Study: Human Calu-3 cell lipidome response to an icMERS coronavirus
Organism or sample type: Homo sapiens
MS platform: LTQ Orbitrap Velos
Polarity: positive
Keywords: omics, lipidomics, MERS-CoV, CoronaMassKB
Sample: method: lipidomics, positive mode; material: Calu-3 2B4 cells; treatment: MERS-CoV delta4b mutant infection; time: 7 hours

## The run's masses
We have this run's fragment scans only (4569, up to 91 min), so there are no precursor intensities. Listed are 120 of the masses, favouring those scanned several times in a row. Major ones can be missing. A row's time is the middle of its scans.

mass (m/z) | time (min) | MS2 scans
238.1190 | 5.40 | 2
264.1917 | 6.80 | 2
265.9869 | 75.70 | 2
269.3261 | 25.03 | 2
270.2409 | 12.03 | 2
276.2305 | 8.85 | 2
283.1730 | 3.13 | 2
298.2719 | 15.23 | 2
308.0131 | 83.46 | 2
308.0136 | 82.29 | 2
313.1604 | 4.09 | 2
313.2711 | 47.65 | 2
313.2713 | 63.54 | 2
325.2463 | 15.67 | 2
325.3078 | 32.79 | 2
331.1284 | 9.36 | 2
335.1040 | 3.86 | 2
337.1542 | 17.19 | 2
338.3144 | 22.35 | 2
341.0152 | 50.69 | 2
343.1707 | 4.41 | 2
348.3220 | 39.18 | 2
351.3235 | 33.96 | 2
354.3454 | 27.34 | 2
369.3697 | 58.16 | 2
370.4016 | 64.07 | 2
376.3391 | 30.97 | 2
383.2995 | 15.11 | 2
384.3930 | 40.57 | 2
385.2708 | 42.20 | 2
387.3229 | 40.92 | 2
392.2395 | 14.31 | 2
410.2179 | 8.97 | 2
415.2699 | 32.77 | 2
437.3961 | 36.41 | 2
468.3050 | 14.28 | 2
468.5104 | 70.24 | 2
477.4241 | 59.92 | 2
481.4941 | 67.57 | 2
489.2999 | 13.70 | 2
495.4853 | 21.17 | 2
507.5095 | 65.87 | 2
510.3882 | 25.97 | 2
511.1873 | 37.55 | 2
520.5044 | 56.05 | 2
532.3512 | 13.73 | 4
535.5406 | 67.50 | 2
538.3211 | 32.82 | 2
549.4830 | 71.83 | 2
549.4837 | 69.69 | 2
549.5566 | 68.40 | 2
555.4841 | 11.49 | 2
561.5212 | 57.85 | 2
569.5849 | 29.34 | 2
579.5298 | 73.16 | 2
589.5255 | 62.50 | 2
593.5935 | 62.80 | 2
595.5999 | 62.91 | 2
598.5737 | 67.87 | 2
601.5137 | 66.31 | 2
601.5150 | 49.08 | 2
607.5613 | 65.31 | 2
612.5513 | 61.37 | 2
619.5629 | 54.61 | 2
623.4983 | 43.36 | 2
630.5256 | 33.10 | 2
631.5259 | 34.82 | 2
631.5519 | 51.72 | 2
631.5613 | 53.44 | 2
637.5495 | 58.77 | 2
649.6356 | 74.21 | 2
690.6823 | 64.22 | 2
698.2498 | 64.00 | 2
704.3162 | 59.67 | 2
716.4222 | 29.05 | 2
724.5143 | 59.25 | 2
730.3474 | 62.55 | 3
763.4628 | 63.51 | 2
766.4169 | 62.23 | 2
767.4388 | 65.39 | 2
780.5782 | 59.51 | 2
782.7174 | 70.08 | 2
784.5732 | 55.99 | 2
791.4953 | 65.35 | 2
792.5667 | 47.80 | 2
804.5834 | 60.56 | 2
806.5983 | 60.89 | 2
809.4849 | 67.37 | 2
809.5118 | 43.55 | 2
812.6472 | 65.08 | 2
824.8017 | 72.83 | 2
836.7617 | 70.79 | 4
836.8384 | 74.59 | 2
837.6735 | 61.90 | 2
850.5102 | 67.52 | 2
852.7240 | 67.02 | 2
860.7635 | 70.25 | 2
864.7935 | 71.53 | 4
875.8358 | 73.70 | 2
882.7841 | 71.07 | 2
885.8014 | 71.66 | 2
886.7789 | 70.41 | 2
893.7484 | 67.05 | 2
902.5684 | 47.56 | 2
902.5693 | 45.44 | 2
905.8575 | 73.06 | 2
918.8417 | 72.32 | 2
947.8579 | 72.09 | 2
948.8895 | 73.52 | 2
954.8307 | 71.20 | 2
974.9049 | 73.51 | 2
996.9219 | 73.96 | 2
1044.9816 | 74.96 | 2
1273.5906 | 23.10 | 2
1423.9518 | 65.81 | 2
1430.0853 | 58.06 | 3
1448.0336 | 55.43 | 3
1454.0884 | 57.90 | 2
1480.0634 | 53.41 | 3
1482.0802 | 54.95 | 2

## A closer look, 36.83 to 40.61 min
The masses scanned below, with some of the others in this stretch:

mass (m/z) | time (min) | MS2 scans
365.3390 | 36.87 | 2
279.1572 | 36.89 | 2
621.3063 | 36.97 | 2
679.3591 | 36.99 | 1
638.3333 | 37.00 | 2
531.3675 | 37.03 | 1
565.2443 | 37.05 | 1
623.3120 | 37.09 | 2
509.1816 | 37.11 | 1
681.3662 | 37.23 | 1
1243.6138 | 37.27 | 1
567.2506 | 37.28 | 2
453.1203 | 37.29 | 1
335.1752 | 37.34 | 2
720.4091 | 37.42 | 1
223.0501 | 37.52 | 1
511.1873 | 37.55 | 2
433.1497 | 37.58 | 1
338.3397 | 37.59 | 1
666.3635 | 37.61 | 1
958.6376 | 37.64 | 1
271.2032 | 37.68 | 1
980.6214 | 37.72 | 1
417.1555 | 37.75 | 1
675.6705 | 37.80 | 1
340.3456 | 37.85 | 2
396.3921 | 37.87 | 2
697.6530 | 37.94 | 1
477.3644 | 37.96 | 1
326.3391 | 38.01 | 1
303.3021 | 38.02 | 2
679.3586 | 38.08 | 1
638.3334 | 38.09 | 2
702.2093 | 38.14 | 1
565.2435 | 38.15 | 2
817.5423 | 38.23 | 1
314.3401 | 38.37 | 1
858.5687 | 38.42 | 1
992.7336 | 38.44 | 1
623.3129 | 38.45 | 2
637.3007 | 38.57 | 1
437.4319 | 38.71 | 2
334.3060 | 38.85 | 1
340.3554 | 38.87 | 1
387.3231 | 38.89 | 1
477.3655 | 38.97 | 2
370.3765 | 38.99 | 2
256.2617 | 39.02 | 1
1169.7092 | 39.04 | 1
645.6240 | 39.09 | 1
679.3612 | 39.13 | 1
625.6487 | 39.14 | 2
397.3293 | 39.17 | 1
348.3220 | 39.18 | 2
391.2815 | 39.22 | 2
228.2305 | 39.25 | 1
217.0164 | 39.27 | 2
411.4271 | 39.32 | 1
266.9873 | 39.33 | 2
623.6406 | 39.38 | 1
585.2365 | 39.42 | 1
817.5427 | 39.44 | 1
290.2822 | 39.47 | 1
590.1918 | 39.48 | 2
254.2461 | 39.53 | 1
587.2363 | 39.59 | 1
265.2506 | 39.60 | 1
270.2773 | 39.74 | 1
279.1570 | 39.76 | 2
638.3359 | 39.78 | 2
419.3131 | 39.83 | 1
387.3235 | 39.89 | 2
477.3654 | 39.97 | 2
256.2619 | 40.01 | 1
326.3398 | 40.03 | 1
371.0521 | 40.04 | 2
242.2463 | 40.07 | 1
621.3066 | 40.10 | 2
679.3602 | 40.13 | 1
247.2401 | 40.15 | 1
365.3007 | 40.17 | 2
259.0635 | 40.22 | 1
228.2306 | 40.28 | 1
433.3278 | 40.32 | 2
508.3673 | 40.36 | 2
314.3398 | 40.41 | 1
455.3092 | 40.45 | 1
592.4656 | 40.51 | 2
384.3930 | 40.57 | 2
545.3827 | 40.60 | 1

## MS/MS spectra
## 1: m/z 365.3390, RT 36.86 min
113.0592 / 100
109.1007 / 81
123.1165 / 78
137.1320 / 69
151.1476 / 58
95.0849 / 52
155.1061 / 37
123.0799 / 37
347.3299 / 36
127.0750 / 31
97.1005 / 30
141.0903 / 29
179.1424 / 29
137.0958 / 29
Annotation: Ion formula C24H45O2+; adduct and structure open.
Annotated peaks:
  347.3299 C24H43O+
  179.1424 C12H19O+
  155.1061 C9H15O2+
  151.1476 C11H19+
  141.0903 C8H13O2+
  137.1320 C10H17+
  137.0958 C9H13O+
  127.0750 C7H11O2+
  123.1165 C9H15+
  123.0799 C8H11O+
  113.0592 C6H9O2+
  109.1007 C8H13+
  97.1005 C7H13+
  95.0849 C7H11+

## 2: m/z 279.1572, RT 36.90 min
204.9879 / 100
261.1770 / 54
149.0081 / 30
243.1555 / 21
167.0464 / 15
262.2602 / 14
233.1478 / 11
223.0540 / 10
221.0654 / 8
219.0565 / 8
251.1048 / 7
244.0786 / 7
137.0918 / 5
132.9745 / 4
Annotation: Ion formula C16H23O4+; adduct and structure open. This scan alone may not settle the call. Much of the strong signal is not assigned to this ion.

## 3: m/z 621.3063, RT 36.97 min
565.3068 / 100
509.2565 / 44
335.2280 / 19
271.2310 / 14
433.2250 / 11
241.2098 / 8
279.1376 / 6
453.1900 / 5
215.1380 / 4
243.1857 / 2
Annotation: Ion formula C33H51O7P2+; adduct and structure open. This scan alone may not settle the call. Much of the strong signal is not assigned to this ion.

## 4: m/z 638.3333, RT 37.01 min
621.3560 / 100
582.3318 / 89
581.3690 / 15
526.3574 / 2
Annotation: Tentative composition C33H54NO7P2+. This ion alone may not settle the call. Much of the strong signal is not assigned to this ion.

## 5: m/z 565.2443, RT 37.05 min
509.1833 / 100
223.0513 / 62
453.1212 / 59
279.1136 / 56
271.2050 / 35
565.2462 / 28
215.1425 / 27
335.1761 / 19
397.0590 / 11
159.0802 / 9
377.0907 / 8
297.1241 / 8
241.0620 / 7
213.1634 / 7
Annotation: Tentative composition C29H43O7P2+.
Annotated peaks:
  565.2462 C29H43O7P2+ (precursor)
  509.1833 C25H35O7P2+
  453.1212 C21H27O7P2+
  397.0590 C17H19O7P2+
  377.0907 C15H23O7P2+
  335.1761 C19H28O3P+
  297.1241 C15H22O4P+
  279.1136 C15H20O3P+
  271.2050 C19H27O+
  241.0620 C11H14O4P+
  223.0513 C11H12O3P+
  215.1425 C15H19O+
  213.1634 C16H21+
  159.0802 C11H11O+

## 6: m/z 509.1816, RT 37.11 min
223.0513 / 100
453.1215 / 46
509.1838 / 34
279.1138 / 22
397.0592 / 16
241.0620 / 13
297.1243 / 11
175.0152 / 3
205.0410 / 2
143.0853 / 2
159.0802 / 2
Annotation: Reads as metal adduct ion.

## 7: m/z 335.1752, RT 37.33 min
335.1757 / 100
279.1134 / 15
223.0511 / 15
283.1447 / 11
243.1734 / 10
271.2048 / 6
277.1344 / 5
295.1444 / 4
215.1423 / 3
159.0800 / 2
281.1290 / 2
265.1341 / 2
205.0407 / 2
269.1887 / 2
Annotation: Ranked ion formulas (unconfirmed): C20H28ClO2+ 0.25. Neutral losses: C4H8 to 279.1134.

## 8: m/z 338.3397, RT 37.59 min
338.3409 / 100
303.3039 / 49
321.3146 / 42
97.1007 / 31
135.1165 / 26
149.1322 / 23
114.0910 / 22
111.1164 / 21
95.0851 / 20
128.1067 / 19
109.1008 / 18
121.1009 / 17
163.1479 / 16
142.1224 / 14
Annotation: Likely formula C22H43NO ([M+H]+, ion C22H44NO+). Likely class: Fatty Acyls.
Annotated peaks:
  338.3409 C22H44NO+ (precursor)
  321.3146 C22H41O+
  303.3039 C22H39+
  163.1479 C12H19+
  149.1322 C11H17+
  142.1224 C8H16NO+
  135.1165 C10H15+
  128.1067 C7H14NO+
  121.1009 C9H13+
  114.0910 C6H12NO+
  111.1164 C8H15+
  109.1008 C8H13+
  97.1007 C7H13+
  95.0851 C7H11+

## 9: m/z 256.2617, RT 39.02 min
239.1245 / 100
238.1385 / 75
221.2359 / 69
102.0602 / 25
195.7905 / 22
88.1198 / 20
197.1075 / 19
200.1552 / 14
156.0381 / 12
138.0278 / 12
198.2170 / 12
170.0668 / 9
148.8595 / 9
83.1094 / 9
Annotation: Tentative composition C16H34NO+. Much of the strong signal is not assigned to this ion.

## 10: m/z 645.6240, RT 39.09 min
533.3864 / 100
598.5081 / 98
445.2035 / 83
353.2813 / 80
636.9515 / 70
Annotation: Ion formula C40H82N2NaO2+; adduct and structure open. This ion alone may not settle the call.

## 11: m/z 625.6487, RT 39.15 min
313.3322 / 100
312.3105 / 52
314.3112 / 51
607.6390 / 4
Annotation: Tentative composition C40H83N2O2+. The selected precursor is its M+2 isotope peak.

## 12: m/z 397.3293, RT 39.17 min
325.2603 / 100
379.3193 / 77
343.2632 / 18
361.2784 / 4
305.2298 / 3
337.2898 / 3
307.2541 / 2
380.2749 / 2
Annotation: Tentative composition C24H45O4+. This scan alone may not settle the call. Much of the strong signal is not assigned to this ion.

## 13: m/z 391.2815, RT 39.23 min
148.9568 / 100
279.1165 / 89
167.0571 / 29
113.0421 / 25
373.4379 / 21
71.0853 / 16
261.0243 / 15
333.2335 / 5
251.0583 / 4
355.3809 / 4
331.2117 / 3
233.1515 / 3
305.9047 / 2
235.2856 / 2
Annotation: Tentative composition C24H39O4+. Much of the strong signal is not assigned to this ion.

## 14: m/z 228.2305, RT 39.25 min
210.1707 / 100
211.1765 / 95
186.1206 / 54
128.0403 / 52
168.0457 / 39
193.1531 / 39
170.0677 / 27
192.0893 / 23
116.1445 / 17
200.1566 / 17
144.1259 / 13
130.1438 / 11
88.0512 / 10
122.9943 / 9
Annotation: Tentative composition C14H30NO+. Much of the strong signal is not assigned to this ion.

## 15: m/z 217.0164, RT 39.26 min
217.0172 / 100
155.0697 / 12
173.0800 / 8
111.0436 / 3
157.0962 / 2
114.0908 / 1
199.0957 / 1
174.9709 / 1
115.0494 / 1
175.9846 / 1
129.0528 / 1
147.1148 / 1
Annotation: Low-mass fragments fit 111.0436 C6H7O2+.

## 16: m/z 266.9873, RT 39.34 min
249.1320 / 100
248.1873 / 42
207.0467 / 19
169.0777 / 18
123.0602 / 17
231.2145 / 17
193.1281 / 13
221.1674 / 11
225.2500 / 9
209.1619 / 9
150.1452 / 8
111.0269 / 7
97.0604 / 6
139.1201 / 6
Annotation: Reads as inorganic or metal-containing ion. This scan alone may not settle the call.

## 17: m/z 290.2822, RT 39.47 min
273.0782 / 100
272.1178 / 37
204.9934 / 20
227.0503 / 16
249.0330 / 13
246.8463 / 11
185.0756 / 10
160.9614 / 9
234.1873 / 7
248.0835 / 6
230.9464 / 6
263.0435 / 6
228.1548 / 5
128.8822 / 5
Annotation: Tentative composition C20H36N+. Much of the strong signal is not assigned to this ion.

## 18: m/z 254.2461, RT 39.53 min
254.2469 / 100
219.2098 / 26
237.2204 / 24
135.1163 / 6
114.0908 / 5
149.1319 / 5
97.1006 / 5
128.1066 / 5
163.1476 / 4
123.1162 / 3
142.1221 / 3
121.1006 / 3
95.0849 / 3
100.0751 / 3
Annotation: Tentatively the lipid FA 16:1 amide (C16H31NO, [M+H]+).
Annotated peaks:
  254.2469 C16H32NO+ (precursor)
  237.2204 C16H29O+
  219.2098 C16H27+
  142.1221 C8H16NO+
  135.1163 C10H15+
  128.1066 C7H14NO+
  123.1162 C9H15+
  121.1006 C9H13+
  114.0908 C6H12NO+
  100.0751 C5H10NO+
  97.1006 C7H13+
  95.0849 C7H11+

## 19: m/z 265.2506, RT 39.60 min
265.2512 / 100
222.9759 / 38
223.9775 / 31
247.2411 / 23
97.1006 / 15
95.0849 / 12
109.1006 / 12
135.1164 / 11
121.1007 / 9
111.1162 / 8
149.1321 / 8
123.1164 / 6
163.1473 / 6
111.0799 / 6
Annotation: Ion formula C18H33O+; adduct and structure open. Likely class: Fatty Acyls.
Annotated peaks:
  265.2512 C18H33O+ (precursor)
  247.2411 C18H31+
  163.1473 C12H19+
  149.1321 C11H17+
  135.1164 C10H15+
  123.1164 C9H15+
  121.1007 C9H13+
  111.1162 C8H15+
  111.0799 C7H11O+
  109.1006 C8H13+
  97.1006 C7H13+
  95.0849 C7H11+

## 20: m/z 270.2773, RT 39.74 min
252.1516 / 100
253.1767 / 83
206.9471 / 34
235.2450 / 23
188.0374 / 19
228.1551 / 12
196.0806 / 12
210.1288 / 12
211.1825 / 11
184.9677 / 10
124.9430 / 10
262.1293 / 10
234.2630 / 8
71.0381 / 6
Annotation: Ion formula C17H36NO+; adduct and structure open. This scan alone may not settle the call. Much of the strong signal is not assigned to this ion.

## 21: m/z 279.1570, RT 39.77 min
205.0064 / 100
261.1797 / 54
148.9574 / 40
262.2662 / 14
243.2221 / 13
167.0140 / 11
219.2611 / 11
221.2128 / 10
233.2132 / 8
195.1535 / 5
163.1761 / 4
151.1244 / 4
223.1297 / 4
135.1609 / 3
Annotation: Ion formula C16H23O4+; adduct and structure open. This scan alone may not settle the call. Much of the strong signal is not assigned to this ion.

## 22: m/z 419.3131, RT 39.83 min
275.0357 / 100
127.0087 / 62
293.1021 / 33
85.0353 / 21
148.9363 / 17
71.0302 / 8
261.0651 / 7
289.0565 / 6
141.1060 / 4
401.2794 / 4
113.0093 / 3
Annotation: Tentative composition C26H43O4+. This scan alone may not settle the call. Much of the strong signal is not assigned to this ion.

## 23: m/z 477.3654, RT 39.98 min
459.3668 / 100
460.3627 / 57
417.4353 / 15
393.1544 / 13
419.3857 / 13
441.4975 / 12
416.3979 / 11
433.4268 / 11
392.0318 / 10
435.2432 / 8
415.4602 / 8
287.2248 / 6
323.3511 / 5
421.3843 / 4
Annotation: Tentative composition C28H49N2O4+. This scan alone may not settle the call.

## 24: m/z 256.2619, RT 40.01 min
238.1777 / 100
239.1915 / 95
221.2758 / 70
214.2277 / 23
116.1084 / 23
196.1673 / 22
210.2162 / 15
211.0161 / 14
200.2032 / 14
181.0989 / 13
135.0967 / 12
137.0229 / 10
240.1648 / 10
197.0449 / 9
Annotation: Tentative composition C16H34NO+. This scan alone may not settle the call. Much of the strong signal is not assigned to this ion.

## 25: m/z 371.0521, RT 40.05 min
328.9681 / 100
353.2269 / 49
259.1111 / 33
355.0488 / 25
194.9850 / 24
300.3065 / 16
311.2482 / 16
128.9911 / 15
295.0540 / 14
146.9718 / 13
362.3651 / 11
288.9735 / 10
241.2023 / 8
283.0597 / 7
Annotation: Reads as metal adduct ion. This scan alone may not settle the call.

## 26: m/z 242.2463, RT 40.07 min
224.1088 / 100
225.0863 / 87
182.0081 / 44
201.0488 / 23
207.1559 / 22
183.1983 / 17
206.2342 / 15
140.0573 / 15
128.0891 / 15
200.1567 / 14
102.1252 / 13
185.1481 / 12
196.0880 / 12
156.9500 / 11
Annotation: Tentative composition C15H32NO+. This scan alone may not settle the call. Much of the strong signal is not assigned to this ion.

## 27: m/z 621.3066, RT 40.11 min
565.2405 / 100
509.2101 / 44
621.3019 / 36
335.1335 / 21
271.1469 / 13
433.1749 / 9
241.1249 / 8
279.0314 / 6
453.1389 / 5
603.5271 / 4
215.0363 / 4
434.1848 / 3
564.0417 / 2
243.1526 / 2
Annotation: Ion formula C33H51O7P2+; adduct and structure open. This scan alone may not settle the call. Much of the strong signal is not assigned to this ion.

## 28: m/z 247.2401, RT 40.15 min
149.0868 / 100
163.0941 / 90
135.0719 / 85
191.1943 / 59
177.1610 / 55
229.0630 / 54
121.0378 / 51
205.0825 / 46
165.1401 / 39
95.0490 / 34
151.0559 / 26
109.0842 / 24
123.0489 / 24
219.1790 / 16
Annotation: Ion formula C18H31+; adduct and structure open. This scan alone may not settle the call. Much of the strong signal is not assigned to this ion.

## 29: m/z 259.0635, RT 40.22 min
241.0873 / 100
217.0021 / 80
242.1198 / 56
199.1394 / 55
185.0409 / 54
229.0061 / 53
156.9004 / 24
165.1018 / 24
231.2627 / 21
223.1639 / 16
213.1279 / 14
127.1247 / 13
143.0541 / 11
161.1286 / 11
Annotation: No annotation.

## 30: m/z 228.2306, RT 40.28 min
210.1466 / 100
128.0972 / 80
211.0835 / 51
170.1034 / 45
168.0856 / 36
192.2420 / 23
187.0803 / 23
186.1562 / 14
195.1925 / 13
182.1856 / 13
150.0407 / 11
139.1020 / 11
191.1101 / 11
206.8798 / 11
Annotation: Tentative composition C14H30NO+. Much of the strong signal is not assigned to this ion.

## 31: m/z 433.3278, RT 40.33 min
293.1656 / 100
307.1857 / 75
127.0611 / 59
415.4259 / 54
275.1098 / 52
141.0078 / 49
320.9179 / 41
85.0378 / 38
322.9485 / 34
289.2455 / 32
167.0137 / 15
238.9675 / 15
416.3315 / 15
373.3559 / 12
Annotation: Tentative composition C27H45O4+. This scan alone may not settle the call. Much of the strong signal is not assigned to this ion.

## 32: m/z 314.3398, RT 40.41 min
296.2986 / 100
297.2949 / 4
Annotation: Tentative composition C20H44NO+. This scan alone may not settle the call.

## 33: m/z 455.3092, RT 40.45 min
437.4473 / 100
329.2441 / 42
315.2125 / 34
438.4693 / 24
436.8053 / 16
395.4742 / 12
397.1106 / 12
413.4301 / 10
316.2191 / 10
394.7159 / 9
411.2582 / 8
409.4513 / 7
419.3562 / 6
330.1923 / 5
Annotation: Tentative composition C27H44NaO4+. This scan alone may not settle the call.

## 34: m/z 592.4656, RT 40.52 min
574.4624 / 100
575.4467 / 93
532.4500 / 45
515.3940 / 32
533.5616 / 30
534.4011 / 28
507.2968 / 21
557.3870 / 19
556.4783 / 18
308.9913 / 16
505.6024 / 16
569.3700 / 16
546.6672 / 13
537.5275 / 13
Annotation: Ion formula C32H67NO6P+; adduct and structure open. This scan alone may not settle the call.

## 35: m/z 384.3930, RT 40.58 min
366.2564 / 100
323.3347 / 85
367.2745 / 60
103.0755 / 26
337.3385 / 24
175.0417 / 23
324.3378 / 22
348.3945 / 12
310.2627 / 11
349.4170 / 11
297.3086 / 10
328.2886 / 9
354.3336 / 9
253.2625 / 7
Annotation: Low-mass fragments fit 103.0755 C5H11O2+.

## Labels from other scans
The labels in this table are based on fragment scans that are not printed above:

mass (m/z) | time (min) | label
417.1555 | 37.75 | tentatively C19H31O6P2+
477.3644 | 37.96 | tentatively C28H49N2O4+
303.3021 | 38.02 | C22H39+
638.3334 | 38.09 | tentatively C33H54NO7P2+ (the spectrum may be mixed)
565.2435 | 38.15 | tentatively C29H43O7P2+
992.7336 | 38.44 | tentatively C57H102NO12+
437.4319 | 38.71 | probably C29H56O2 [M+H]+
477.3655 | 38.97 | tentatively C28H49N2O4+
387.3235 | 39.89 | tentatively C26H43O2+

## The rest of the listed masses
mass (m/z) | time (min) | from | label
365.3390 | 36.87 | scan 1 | C24H45O2+
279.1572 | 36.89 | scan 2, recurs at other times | probably C16H23O4+ (the spectrum may be mixed) (perhaps background, or a peak's tail)
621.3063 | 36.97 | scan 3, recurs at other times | probably C33H51O7P2+ (the spectrum may be mixed) (perhaps background, or a peak's tail)
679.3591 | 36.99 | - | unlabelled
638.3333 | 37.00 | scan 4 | tentatively C33H54NO7P2+ (the spectrum may be mixed)
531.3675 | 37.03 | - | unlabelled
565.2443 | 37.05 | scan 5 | tentatively C29H43O7P2+
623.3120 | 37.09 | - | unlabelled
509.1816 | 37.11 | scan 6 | probably a metal adduct ion
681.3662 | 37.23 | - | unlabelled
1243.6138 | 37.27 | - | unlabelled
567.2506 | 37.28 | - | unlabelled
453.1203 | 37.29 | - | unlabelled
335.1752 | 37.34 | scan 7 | unlabelled
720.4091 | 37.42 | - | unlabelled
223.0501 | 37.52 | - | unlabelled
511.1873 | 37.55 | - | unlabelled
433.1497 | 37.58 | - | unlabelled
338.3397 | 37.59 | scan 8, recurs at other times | probably C22H43NO [M+H]+ (perhaps background, or a peak's tail)
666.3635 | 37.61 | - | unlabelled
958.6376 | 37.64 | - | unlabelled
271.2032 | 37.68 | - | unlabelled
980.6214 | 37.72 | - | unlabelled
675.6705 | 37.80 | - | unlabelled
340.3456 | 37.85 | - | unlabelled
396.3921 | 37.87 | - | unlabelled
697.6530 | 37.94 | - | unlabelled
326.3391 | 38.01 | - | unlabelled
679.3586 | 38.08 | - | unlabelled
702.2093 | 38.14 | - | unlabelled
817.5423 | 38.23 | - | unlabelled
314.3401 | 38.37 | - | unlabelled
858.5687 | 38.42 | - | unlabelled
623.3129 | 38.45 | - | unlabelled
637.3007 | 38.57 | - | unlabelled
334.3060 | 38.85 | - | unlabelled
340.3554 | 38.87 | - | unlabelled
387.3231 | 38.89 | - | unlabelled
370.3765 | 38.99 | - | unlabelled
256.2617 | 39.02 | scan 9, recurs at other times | tentatively C16H34NO+ (the spectrum may be mixed) (perhaps background, or a peak's tail)
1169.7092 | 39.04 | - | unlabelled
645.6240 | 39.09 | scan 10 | probably C40H82N2NaO2+
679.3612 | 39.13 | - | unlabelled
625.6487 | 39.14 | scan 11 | perhaps an isotope peak of C40H83N2O2+
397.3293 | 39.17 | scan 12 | tentatively C24H45O4+ (the spectrum may be mixed)
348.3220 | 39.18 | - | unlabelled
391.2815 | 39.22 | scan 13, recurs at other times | tentatively C24H39O4+ (the spectrum may be mixed) (perhaps background, or a peak's tail)
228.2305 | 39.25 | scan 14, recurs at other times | tentatively C14H30NO+ (the spectrum may be mixed) (perhaps background, or a peak's tail)
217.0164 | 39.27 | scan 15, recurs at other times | unlabelled (perhaps background, or a peak's tail)
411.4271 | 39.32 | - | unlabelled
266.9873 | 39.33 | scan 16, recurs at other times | probably an inorganic or metal-containing ion (perhaps background, or a peak's tail)
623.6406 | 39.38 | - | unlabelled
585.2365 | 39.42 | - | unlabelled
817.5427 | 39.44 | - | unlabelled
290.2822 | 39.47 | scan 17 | tentatively C20H36N+ (the spectrum may be mixed)
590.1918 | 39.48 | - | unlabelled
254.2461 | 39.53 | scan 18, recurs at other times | tentatively FA 16:1 amide, C16H31NO [M+H]+ (perhaps background, or a peak's tail)
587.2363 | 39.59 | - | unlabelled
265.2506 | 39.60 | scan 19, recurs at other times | C18H33O+ (perhaps background, or a peak's tail)
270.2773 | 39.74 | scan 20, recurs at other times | probably C17H36NO+ (the spectrum may be mixed) (perhaps background, or a peak's tail)
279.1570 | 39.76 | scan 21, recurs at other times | probably C16H23O4+ (the spectrum may be mixed) (perhaps background, or a peak's tail)
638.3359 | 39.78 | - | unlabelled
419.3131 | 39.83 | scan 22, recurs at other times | tentatively C26H43O4+ (the spectrum may be mixed) (perhaps background, or a peak's tail)
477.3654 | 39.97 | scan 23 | tentatively C28H49N2O4+
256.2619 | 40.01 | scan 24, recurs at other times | tentatively C16H34NO+ (the spectrum may be mixed) (perhaps background, or a peak's tail)
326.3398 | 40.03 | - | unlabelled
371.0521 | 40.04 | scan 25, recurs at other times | probably a metal adduct ion (perhaps background, or a peak's tail)
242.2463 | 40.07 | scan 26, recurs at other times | tentatively C15H32NO+ (the spectrum may be mixed) (perhaps background, or a peak's tail)
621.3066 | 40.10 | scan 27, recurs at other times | probably C33H51O7P2+ (the spectrum may be mixed) (perhaps background, or a peak's tail)
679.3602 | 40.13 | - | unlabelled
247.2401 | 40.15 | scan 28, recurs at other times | probably C18H31+ (the spectrum may be mixed) (perhaps background, or a peak's tail)
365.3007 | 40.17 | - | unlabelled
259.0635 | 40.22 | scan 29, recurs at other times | unlabelled (perhaps background, or a peak's tail)
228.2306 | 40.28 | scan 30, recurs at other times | tentatively C14H30NO+ (the spectrum may be mixed) (perhaps background, or a peak's tail)
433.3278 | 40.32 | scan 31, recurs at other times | tentatively C27H45O4+ (the spectrum may be mixed) (perhaps background, or a peak's tail)
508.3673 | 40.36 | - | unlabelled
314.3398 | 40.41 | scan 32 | tentatively C20H44NO+
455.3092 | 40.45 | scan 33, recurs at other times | tentatively C27H44NaO4+ (perhaps background, or a peak's tail)
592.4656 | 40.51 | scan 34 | probably C32H67NO6P+
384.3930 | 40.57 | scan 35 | unlabelled
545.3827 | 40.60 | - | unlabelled